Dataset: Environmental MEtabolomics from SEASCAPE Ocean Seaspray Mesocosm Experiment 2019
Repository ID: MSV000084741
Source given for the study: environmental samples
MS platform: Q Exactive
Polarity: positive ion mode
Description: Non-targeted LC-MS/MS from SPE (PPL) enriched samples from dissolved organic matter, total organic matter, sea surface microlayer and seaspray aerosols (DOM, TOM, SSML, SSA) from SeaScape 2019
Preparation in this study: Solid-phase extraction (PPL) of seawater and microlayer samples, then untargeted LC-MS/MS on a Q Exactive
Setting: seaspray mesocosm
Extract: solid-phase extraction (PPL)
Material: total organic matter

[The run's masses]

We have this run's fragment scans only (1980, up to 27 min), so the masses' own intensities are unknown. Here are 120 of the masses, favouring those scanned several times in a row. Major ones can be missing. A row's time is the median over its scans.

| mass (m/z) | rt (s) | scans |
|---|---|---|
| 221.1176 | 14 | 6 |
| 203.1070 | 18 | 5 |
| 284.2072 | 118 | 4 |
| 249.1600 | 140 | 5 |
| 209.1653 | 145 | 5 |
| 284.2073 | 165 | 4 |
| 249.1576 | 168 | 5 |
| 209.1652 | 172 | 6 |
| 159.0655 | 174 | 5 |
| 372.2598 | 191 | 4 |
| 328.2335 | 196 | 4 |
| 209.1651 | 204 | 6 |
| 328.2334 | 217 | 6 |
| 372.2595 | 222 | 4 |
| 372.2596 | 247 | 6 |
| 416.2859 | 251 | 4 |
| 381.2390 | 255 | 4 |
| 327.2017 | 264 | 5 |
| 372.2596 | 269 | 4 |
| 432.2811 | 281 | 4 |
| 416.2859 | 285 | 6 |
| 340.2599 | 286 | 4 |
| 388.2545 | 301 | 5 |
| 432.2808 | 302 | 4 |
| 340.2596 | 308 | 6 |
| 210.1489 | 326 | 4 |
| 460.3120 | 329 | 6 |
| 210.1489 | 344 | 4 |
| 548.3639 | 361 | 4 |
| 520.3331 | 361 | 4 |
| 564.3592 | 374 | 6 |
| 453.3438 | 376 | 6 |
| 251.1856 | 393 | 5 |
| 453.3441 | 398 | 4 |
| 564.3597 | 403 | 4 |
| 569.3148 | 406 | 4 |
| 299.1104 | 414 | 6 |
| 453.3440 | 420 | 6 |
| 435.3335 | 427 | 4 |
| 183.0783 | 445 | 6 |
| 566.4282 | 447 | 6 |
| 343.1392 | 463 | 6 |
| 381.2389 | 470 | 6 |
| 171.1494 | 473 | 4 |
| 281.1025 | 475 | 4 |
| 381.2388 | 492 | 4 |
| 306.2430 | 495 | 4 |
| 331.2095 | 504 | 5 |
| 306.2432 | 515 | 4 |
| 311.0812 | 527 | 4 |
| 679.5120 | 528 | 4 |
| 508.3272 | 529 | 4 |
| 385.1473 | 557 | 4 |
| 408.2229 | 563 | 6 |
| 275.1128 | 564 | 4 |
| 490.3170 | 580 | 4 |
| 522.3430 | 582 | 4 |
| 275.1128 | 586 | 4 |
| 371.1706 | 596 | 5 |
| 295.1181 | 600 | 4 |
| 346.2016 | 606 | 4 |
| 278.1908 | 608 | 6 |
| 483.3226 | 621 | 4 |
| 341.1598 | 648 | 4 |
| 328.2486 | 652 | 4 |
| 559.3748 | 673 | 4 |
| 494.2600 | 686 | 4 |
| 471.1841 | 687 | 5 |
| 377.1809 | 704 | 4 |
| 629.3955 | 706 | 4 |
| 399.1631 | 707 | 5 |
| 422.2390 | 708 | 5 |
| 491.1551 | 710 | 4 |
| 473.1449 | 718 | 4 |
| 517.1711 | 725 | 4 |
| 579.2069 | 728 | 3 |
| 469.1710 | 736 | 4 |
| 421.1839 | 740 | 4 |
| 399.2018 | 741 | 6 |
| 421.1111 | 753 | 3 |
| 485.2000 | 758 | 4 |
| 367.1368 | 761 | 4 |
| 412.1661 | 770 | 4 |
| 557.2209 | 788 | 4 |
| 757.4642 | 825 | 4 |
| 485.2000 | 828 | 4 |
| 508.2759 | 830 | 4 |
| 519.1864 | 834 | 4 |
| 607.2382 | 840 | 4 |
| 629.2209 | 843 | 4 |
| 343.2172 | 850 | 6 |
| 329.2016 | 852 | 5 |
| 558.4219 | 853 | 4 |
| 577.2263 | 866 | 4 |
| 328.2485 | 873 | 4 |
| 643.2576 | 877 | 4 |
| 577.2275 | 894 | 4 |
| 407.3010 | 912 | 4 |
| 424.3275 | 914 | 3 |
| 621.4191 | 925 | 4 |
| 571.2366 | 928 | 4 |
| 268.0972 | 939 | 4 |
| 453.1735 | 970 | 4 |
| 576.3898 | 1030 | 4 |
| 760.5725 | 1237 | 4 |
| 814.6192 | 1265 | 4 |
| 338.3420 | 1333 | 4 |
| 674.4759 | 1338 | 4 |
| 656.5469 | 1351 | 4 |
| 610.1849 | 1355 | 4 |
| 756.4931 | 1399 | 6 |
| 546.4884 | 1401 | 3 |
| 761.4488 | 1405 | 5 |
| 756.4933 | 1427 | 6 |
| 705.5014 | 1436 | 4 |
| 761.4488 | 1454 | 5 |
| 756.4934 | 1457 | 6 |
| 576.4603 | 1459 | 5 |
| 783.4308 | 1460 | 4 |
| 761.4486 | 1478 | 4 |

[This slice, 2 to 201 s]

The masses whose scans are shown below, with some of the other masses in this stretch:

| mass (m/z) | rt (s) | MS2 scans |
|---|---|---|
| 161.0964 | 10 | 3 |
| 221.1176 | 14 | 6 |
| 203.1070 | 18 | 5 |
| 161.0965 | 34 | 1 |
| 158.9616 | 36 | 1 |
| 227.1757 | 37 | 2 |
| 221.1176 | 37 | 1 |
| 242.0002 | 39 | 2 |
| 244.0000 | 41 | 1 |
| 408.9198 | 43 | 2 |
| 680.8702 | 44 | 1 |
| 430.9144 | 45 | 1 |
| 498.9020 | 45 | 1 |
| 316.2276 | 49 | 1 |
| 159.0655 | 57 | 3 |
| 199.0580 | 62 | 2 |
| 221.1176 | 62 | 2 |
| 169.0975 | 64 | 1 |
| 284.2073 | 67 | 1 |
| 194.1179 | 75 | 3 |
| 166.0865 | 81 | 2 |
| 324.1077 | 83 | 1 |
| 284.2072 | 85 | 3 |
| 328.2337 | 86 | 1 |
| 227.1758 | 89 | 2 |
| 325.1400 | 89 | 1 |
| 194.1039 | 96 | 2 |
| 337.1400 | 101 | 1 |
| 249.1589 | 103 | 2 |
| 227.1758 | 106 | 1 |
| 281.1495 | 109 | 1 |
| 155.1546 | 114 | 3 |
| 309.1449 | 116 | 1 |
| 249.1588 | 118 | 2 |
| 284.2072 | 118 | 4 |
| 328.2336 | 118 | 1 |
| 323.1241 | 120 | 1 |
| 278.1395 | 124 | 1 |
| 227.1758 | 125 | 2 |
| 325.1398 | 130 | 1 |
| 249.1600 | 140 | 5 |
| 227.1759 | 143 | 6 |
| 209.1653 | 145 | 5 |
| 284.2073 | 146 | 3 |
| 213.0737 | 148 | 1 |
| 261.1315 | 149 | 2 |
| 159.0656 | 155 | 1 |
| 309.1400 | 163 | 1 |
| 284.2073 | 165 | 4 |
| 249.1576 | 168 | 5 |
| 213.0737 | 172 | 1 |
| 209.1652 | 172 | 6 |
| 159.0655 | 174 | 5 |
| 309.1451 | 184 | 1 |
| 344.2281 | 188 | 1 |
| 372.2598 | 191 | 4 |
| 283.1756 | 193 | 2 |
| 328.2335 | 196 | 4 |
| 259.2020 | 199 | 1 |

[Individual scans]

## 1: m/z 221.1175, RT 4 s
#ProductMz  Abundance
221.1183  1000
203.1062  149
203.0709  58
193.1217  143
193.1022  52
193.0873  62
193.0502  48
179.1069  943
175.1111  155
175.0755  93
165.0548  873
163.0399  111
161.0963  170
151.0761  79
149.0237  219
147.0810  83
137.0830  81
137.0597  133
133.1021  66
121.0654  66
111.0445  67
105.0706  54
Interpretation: Composition C13H17O3+; not identified further.
Assigned peaks: 105.0706 C8H9+ loss of C5H8O3; 111.0445 C6H7O2+ loss of C7H10O; 121.0654 C8H9O+ loss of C5H8O2; 133.1021 C10H13+ loss of C3H4O3; 137.0597 C8H9O2+ loss of C5H8O; 147.0810 C10H11O+ loss of C3H6O2; 149.0237 C8H5O3+ loss of C5H12; 151.0761 C9H11O2+ loss of C4H6O; 161.0963 C11H13O+ loss of C2H4O2; 163.0399 C9H7O3+ loss of C4H10; 165.0548 C9H9O3+ loss of C4H8; 175.0755 C11H11O2+ loss of C2H6O; 175.1111 C12H15O+ loss of CH2O2; 179.1069 C11H15O2+ loss of C2H2O; 193.1217 C12H17O2+ loss of CO; 203.1062 C13H15O2+ loss of H2O; 221.1183 precursor

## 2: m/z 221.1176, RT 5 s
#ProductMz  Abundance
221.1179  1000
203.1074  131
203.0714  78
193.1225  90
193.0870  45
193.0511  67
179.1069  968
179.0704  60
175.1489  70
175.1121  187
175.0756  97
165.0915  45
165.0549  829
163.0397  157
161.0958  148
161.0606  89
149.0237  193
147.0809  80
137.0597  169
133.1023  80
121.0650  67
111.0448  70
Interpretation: Composition C13H17O3+; not identified further.
Assigned peaks: 111.0448 C6H7O2+ loss of C7H10O; 121.0650 C8H9O+ loss of C5H8O2; 137.0597 C8H9O2+ loss of C5H8O; 147.0809 C10H11O+ loss of C3H6O2; 149.0237 C8H5O3+ loss of C5H12; 161.0606 C10H9O2+ loss of C3H8O; 161.0958 C11H13O+ loss of C2H4O2; 163.0397 C9H7O3+ loss of C4H10; 165.0549 C9H9O3+ loss of C4H8; 165.0915 C10H13O2+ loss of C3H4O; 175.0756 C11H11O2+ loss of C2H6O; 175.1121 C12H15O+ loss of CH2O2; 179.0704 C10H11O3+ loss of C3H6; 179.1069 C11H15O2+ loss of C2H2O; 193.0870 C11H13O3+ loss of C2H4; 193.1225 C12H17O2+ loss of CO; 203.1074 C13H15O2+ loss of H2O; 221.1179 precursor

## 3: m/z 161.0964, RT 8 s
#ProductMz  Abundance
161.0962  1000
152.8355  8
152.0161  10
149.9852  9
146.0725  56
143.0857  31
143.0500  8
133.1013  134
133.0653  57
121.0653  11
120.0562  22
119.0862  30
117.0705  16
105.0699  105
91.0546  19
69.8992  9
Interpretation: Composition C11H13O+; not identified further. May be an in-source fragment.
Assigned peaks: 91.0546 C7H7+ loss of C4H6O; 105.0699 C8H9+ loss of C3H4O; 117.0705 C9H9+ loss of C2H4O; 119.0862 C9H11+ loss of C2H2O; 120.0562 C8H8O+•; 121.0653 C8H9O+ loss of C3H4; 133.0653 C9H9O+ loss of C2H4; 133.1013 C10H13+ loss of CO; 143.0857 C11H11+ loss of H2O; 146.0725 C10H10O+•; 161.0962 precursor

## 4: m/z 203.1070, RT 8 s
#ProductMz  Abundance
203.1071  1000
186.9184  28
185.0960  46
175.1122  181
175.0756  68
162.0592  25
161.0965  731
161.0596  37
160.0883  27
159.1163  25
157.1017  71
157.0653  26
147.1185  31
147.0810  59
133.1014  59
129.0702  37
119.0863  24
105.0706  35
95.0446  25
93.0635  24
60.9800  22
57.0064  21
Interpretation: Composition C13H15O2+; not identified further.
Assigned peaks: 105.0706 C8H9+ loss of C5H6O2; 129.0702 C10H9+ loss of C3H6O2; 133.1014 C10H13+ loss of C3H2O2; 147.0810 C10H11O+ loss of C3H4O; 157.1017 C12H13+ loss of CH2O2; 161.0596 C10H9O2+ loss of C3H6; 161.0965 C11H13O+ loss of C2H2O; 175.0756 C11H11O2+ loss of C2H4; 175.1122 C12H15O+ loss of CO; 185.0960 C13H13O+ loss of H2O; 203.1071 precursor

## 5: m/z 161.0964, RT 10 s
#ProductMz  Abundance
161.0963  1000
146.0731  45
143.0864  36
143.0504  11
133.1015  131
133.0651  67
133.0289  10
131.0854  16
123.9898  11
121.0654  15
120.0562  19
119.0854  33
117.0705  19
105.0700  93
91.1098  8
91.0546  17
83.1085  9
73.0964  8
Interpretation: Composition C11H13O+; not identified further. May be an in-source fragment.
Assigned peaks: 91.0546 C7H7+ loss of C4H6O; 105.0700 C8H9+ loss of C3H4O; 117.0705 C9H9+ loss of C2H4O; 119.0854 C9H11+ loss of C2H2O; 120.0562 C8H8O+•; 121.0654 C8H9O+ loss of C3H4; 131.0854 C10H11+ loss of CH2O; 133.0651 C9H9O+ loss of C2H4; 133.1015 C10H13+ loss of CO; 143.0864 C11H11+ loss of H2O; 146.0731 C10H10O+•; 161.0963 precursor

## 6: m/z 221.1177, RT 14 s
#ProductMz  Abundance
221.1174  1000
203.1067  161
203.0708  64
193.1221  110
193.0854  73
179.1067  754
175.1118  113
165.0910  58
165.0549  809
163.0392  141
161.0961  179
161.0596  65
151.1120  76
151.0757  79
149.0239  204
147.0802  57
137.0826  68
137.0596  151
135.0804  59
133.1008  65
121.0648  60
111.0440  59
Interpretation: Composition C13H17O3+; not identified further.
Assigned peaks: 111.0440 C6H7O2+ loss of C7H10O; 121.0648 C8H9O+ loss of C5H8O2; 133.1008 C10H13+ loss of C3H4O3; 135.0804 C9H11O+ loss of C4H6O2; 137.0596 C8H9O2+ loss of C5H8O; 147.0802 C10H11O+ loss of C3H6O2; 149.0239 C8H5O3+ loss of C5H12; 151.0757 C9H11O2+ loss of C4H6O; 151.1120 C10H15O+ loss of C3H2O2; 161.0596 C10H9O2+ loss of C3H8O; 161.0961 C11H13O+ loss of C2H4O2; 163.0392 C9H7O3+ loss of C4H10; 165.0549 C9H9O3+ loss of C4H8; 165.0910 C10H13O2+ loss of C3H4O; 175.1118 C12H15O+ loss of CH2O2; 179.1067 C11H15O2+ loss of C2H2O; 193.0854 C11H13O3+ loss of C2H4; 193.1221 C12H17O2+ loss of CO; 203.1067 C13H15O2+ loss of H2O; 221.1174 precursor

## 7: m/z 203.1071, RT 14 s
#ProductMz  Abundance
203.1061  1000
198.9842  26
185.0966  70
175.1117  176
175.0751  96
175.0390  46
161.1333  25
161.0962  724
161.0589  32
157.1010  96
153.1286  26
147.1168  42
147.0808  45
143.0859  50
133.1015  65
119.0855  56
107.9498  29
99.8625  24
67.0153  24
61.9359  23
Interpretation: Composition C13H15O2+; not identified further.
Assigned peaks: 119.0855 C9H11+ loss of C4H4O2; 133.1015 C10H13+ loss of C3H2O2; 143.0859 C11H11+ loss of C2H4O2; 147.0808 C10H11O+ loss of C3H4O; 147.1168 C11H15+ loss of C2O2; 157.1010 C12H13+ loss of CH2O2; 161.0589 C10H9O2+ loss of C3H6; 161.0962 C11H13O+ loss of C2H2O; 175.0751 C11H11O2+ loss of C2H4; 175.1117 C12H15O+ loss of CO; 185.0966 C13H13O+ loss of H2O; 203.1061 precursor

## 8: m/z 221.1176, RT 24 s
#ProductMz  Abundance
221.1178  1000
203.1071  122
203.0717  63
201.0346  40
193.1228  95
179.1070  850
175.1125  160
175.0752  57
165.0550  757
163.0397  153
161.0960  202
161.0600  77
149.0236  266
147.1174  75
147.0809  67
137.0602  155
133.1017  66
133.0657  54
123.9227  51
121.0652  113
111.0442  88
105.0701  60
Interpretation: Composition C13H17O3+; not identified further.
Assigned peaks: 105.0701 C8H9+ loss of C5H8O3; 111.0442 C6H7O2+ loss of C7H10O; 121.0652 C8H9O+ loss of C5H8O2; 133.0657 C9H9O+ loss of C4H8O2; 133.1017 C10H13+ loss of C3H4O3; 137.0602 C8H9O2+ loss of C5H8O; 147.0809 C10H11O+ loss of C3H6O2; 147.1174 C11H15+ loss of C2H2O3; 149.0236 C8H5O3+ loss of C5H12; 161.0600 C10H9O2+ loss of C3H8O; 161.0960 C11H13O+ loss of C2H4O2; 163.0397 C9H7O3+ loss of C4H10; 165.0550 C9H9O3+ loss of C4H8; 175.0752 C11H11O2+ loss of C2H6O; 175.1125 C12H15O+ loss of CH2O2; 179.1070 C11H15O2+ loss of C2H2O; 193.1228 C12H17O2+ loss of CO; 203.1071 C13H15O2+ loss of H2O; 221.1178 precursor

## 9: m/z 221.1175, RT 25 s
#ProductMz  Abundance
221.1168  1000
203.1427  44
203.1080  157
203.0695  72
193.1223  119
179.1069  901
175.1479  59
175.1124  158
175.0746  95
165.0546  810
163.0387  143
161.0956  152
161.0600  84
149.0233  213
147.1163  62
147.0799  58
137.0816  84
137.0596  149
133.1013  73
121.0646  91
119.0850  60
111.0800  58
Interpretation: Composition C13H17O3+; not identified further.
Assigned peaks: 111.0800 C7H11O+ loss of C6H6O2; 119.0850 C9H11+ loss of C4H6O3; 121.0646 C8H9O+ loss of C5H8O2; 133.1013 C10H13+ loss of C3H4O3; 137.0596 C8H9O2+ loss of C5H8O; 147.0799 C10H11O+ loss of C3H6O2; 147.1163 C11H15+ loss of C2H2O3; 149.0233 C8H5O3+ loss of C5H12; 161.0600 C10H9O2+ loss of C3H8O; 161.0956 C11H13O+ loss of C2H4O2; 163.0387 C9H7O3+ loss of C4H10; 165.0546 C9H9O3+ loss of C4H8; 175.0746 C11H11O2+ loss of C2H6O; 175.1124 C12H15O+ loss of CH2O2; 179.1069 C11H15O2+ loss of C2H2O; 193.1223 C12H17O2+ loss of CO; 221.1168 precursor

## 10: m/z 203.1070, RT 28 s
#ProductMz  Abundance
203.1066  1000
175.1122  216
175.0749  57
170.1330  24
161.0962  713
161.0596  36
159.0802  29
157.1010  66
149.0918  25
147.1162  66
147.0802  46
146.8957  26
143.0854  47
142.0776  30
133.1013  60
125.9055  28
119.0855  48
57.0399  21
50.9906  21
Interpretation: Composition C13H15O2+; not identified further.
Assigned peaks: 119.0855 C9H11+ loss of C4H4O2; 133.1013 C10H13+ loss of C3H2O2; 143.0854 C11H11+ loss of C2H4O2; 147.0802 C10H11O+ loss of C3H4O; 147.1162 C11H15+ loss of C2O2; 157.1010 C12H13+ loss of CH2O2; 159.0802 C11H11O+ loss of C2H4O; 161.0596 C10H9O2+ loss of C3H6; 161.0962 C11H13O+ loss of C2H2O; 175.0749 C11H11O2+ loss of C2H4; 175.1122 C12H15O+ loss of CO; 203.1066 precursor

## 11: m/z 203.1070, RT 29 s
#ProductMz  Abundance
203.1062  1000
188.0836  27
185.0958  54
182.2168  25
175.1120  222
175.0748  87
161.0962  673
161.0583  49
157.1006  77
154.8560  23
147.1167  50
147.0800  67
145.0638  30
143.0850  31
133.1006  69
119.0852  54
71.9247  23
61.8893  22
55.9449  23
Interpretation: Composition C13H15O2+; not identified further.
Assigned peaks: 119.0852 C9H11+ loss of C4H4O2; 133.1006 C10H13+ loss of C3H2O2; 143.0850 C11H11+ loss of C2H4O2; 147.0800 C10H11O+ loss of C3H4O; 147.1167 C11H15+ loss of C2O2; 157.1006 C12H13+ loss of CH2O2; 161.0962 C11H13O+ loss of C2H2O; 175.0748 C11H11O2+ loss of C2H4; 175.1120 C12H15O+ loss of CO; 185.0958 C13H13O+ loss of H2O; 203.1062 precursor

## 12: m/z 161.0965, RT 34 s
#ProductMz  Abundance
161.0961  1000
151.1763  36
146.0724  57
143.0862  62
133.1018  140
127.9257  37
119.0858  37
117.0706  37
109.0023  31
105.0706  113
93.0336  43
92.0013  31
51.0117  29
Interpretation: Composition C11H13O+; not identified further.
Possible structures for C11H12O [M+H]+ (probability): 11% 8a-methyl-1,2-dihydroazulen-6-one, CC12C=CC(=O)C=CC1=CCC2; 7% 3-cyclohepta-2,4,6-trien-1-ylidenebutan-2-one, CC(=O)C(C)=C1C=CC=CC=C1; 4% 5,7-dimethyl-2H-chromene, Cc1cc(C)c2c(c1)OCC=C2; 78% other
Assigned peaks: 93.0336 C6H5O+ loss of C5H8; 105.0706 C8H9+ loss of C3H4O; 117.0706 C9H9+ loss of C2H4O; 119.0858 C9H11+ loss of C2H2O; 133.1018 C10H13+ loss of CO; 143.0862 C11H11+ loss of H2O; 146.0724 C10H10O+•; 161.0961 precursor

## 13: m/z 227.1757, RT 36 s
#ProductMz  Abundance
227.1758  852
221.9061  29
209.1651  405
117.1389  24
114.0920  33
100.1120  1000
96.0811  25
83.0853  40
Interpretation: Composition C12H23N2O2+; not identified further.
Assigned peaks: 83.0853 C6H11+ loss of C6H12N2O2; 100.1120 C6H14N+ loss of C6H9NO2; 209.1651 C12H21N2O+ loss of H2O; 227.1758 precursor

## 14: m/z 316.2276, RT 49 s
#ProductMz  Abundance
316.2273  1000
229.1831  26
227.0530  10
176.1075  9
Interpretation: Composition C20H30NO2+; not identified further.
Assigned peaks: 176.1075 C11H14NO+ loss of C9H16O; 229.1831 C16H23N+•; 316.2273 precursor

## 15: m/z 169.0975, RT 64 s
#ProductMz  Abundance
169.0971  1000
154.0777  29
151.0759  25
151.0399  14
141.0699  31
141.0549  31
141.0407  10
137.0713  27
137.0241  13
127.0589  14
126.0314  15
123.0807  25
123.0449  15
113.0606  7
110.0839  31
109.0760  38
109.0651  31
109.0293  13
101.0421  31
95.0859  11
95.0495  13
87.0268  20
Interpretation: Likely formula C8H12N2O2 ([M+H]+, ion C8H13N2O2+).

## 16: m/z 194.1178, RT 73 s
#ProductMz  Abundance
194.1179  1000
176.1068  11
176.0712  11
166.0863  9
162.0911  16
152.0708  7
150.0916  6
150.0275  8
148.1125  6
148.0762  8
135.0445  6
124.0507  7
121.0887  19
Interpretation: Likely formula C11H15NO2 ([M+H]+, ion C11H16NO2+).
Assigned peaks: 121.0887 C8H11N+•; 135.0445 C8H7O2+ loss of C3H9N; 148.0762 C9H10NO+ loss of C2H6O; 148.1125 C10H14N+ loss of CH2O2; 150.0916 C9H12NO+ loss of C2H4O; 152.0708 C8H10NO2+ loss of C3H6; 162.0911 C10H12NO+ loss of CH4O; 166.0863 C9H12NO2+ loss of C2H4; 176.1068 C11H14NO+ loss of H2O; 194.1179 precursor

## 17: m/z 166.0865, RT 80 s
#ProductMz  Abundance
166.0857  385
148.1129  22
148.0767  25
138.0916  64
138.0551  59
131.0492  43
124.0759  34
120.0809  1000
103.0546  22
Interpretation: Composition C9H12NO2+; not identified further.
Assigned peaks: 120.0809 C8H10N+ loss of CH2O2; 131.0492 C9H7O+ loss of H2O + NH3; 138.0551 C7H8NO2+ loss of C2H4; 138.0916 C8H12NO+ loss of CO; 166.0857 precursor

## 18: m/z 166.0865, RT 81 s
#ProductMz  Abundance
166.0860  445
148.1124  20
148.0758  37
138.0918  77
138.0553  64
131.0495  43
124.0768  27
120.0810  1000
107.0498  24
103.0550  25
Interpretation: Composition C9H12NO2+; not identified further.
Assigned peaks: 120.0810 C8H10N+ loss of CH2O2; 131.0495 C9H7O+ loss of H2O + NH3; 138.0553 C7H8NO2+ loss of C2H4; 138.0918 C8H12NO+ loss of CO; 166.0860 precursor

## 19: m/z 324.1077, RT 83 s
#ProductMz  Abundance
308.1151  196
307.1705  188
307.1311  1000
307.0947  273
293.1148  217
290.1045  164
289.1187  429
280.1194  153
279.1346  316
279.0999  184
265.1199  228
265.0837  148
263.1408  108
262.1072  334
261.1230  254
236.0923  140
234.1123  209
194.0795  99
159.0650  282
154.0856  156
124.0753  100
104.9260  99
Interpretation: Low-mass fragments fit 124.0753 C7H10NO+. Formula: undetermined. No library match.

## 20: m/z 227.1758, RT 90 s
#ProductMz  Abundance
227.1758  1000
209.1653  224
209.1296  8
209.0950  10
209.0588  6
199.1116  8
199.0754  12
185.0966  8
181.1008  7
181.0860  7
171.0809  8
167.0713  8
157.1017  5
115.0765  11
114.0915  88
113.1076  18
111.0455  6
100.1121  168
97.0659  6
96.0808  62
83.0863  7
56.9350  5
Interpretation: Likely formula C12H22N2O2 ([M+H]+, ion C12H23N2O2+).
Possible structures for C12H22N2O2 [M+H]+ (probability): 42% 1,8-diazacyclotetradeca-7,14-diene-7,14-diol, OC1=NCCCCCC(O)=NCCCCC1; 11% 1,8-diazacyclotetradecane-2,7-dione, O=C1CCCCC(=O)NCCCCCCN1; 6% 6-(3,4,5,6-tetrahydro-2H-azepin-7-ylamino)hexanoic acid, O=C(O)CCCCCNC1=NCCCCC1; 41% other
Assigned peaks: 96.0808 C6H10N+ loss of C6H13NO2; 100.1121 C6H14N+ loss of C6H9NO2; 113.1076 C6H13N2+ loss of C6H10O2; 114.0915 C6H12NO+ loss of C6H11NO; 209.1653 C12H21N2O+ loss of H2O; 227.1758 precursor

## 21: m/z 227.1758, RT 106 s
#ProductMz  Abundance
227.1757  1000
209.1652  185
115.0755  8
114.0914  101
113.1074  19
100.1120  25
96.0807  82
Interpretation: Composition C12H23N2O2+; not identified further.
Assigned peaks: 96.0807 C6H10N+ loss of C6H13NO2; 100.1120 C6H14N+ loss of C6H9NO2; 113.1074 C6H13N2+ loss of C6H10O2; 114.0914 C6H12NO+ loss of C6H11NO; 115.0755 C6H11O2+ loss of C6H12N2; 209.1652 C12H21N2O+ loss of H2O; 227.1757 precursor

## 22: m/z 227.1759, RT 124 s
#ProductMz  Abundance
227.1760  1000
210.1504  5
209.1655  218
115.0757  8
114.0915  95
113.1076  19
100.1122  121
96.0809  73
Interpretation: Composition C12H23N2O2+; not identified further.
Assigned peaks: 96.0809 C6H10N+ loss of C6H13NO2; 100.1122 C6H14N+ loss of C6H9NO2; 113.1076 C6H13N2+ loss of C6H10O2; 114.0915 C6H12NO+ loss of C6H11NO; 209.1655 C12H21N2O+ loss of H2O; 227.1760 precursor

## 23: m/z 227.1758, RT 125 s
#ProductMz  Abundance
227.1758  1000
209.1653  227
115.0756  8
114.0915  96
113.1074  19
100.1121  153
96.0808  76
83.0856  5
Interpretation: Composition C12H23N2O2+; not identified further.
Assigned peaks: 96.0808 C6H10N+ loss of C6H13NO2; 100.1121 C6H14N+ loss of C6H9NO2; 113.1074 C6H13N2+ loss of C6H10O2; 114.0915 C6H12NO+ loss of C6H11NO; 209.1653 C12H21N2O+ loss of H2O; 227.1758 precursor

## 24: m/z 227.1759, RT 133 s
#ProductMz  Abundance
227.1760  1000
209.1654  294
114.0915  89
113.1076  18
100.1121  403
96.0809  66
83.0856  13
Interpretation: Composition C12H23N2O2+; not identified further.
Assigned peaks: 96.0809 C6H10N+ loss of C6H13NO2; 100.1121 C6H14N+ loss of C6H9NO2; 113.1076 C6H13N2+ loss of C6H10O2; 114.0915 C6H12NO+ loss of C6H11NO; 209.1654 C12H21N2O+ loss of H2O; 227.1760 precursor

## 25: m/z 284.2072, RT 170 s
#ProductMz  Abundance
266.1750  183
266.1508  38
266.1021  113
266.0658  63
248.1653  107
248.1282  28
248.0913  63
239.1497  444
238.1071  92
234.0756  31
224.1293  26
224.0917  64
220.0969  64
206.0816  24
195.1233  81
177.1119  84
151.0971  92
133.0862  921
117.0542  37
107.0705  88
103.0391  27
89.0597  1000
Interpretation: Likely formula C12H26O6 ([M+NH4]+, ion C12H30NO6+).
Possible structures for C12H26O6 [M+NH4]+ (probability): 41% 3,6,9,12,15-Pentaoxaheptadecan-1-ol, CCOCCOCCOCCOCCOCCO; 59% other
Assigned peaks: 89.0597 C4H9O2+; 107.0705 C4H11O3+ loss of C8H19NO3; 133.0862 C6H13O3+; 151.0971 C6H15O4+ loss of C6H15NO2; 195.1233 C8H19O5+ loss of C4H11NO; 239.1497 C10H23O6+ loss of C2H7N

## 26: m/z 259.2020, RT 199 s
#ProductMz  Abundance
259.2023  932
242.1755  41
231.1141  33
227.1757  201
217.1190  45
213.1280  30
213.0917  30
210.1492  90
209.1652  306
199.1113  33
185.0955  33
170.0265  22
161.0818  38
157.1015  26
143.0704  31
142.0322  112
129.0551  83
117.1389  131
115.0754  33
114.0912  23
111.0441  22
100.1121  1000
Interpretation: Likely formula C13H26N2O3 ([M+H]+, ion C13H27N2O3+).
Possible structures for C13H26N2O3 [M+H]+ (probability): 45% methyl 6-(6-aminohexylamino)-6-oxohexanoate, COC(=O)CCCCC(=O)NCCCCCCN; 18% 7-(6-aminohexylamino)-7-oxoheptanoic acid, NCCCCCCNC(=O)CCCCCC(=O)O; 37% other
Assigned peaks: 100.1121 C6H14N+ loss of C7H13NO3; 117.1389 C6H17N2+ loss of C7H10O3; 129.0551 C6H9O3+ loss of C7H18N2; 209.1652 C12H21N2O+; 210.1492 C12H20NO2+; 227.1757 C12H23N2O2+ loss of CH4O; 242.1755 C13H24NO3+ loss of NH3; 259.2023 precursor

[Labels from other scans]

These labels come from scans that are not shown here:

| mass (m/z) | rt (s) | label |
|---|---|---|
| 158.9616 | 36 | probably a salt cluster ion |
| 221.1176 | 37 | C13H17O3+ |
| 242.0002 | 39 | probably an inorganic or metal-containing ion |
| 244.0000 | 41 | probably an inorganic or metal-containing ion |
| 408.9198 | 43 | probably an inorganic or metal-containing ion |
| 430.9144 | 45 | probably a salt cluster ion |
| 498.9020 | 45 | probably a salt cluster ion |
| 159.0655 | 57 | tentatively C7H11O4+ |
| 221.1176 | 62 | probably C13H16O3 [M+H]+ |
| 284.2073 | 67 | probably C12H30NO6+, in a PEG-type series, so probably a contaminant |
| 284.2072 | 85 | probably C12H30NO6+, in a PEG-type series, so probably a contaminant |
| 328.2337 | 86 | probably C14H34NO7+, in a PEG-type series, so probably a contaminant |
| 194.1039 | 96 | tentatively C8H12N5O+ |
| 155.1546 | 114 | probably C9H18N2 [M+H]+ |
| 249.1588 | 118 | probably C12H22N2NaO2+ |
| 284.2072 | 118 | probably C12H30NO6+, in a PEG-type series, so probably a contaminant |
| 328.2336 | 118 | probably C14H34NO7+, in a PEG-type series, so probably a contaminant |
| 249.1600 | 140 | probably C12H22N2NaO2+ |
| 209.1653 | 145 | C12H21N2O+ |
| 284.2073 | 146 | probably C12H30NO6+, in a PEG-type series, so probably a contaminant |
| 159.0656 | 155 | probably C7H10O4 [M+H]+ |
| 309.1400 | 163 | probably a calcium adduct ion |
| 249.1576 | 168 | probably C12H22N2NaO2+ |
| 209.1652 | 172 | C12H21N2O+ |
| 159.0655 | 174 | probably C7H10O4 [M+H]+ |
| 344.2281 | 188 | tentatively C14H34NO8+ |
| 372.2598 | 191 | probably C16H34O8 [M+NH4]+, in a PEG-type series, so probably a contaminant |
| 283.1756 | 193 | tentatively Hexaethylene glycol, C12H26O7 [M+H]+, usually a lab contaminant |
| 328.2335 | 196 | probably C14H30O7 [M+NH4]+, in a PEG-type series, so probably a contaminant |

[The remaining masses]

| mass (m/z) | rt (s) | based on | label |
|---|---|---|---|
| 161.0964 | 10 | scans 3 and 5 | C11H13O+ |
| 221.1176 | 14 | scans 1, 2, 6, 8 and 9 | C13H17O3+ |
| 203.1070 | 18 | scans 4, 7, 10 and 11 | C13H15O2+ |
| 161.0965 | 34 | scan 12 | C11H13O+ |
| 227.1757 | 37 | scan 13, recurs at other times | C12H23N2O2+ (perhaps background, or a peak's tail) |
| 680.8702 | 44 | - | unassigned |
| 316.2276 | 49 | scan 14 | C20H30NO2+ |
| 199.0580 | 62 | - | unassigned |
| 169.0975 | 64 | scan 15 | probably C8H12N2O2 [M+H]+ |
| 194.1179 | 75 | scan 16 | probably C11H15NO2 [M+H]+ |
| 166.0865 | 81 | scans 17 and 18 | C9H12NO2+ |
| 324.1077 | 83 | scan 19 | unassigned |
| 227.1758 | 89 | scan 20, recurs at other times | probably C12H22N2O2 [M+H]+ (perhaps background, or a peak's tail) |
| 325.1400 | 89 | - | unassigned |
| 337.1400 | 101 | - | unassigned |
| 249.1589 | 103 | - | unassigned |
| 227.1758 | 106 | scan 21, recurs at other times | C12H23N2O2+ (perhaps background, or a peak's tail) |
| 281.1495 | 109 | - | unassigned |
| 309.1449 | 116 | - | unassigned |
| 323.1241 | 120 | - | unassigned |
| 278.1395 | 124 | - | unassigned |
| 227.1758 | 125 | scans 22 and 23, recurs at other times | C12H23N2O2+ (perhaps background, or a peak's tail) |
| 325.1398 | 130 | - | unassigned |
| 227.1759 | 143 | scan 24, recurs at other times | C12H23N2O2+ (perhaps background, or a peak's tail) |
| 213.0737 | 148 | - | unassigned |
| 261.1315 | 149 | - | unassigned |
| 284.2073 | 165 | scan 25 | probably C12H26O6 [M+NH4]+, in a PEG-type series, so probably a contaminant |
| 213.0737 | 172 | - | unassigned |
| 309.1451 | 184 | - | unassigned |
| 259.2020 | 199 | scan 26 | probably C13H26N2O3 [M+H]+ |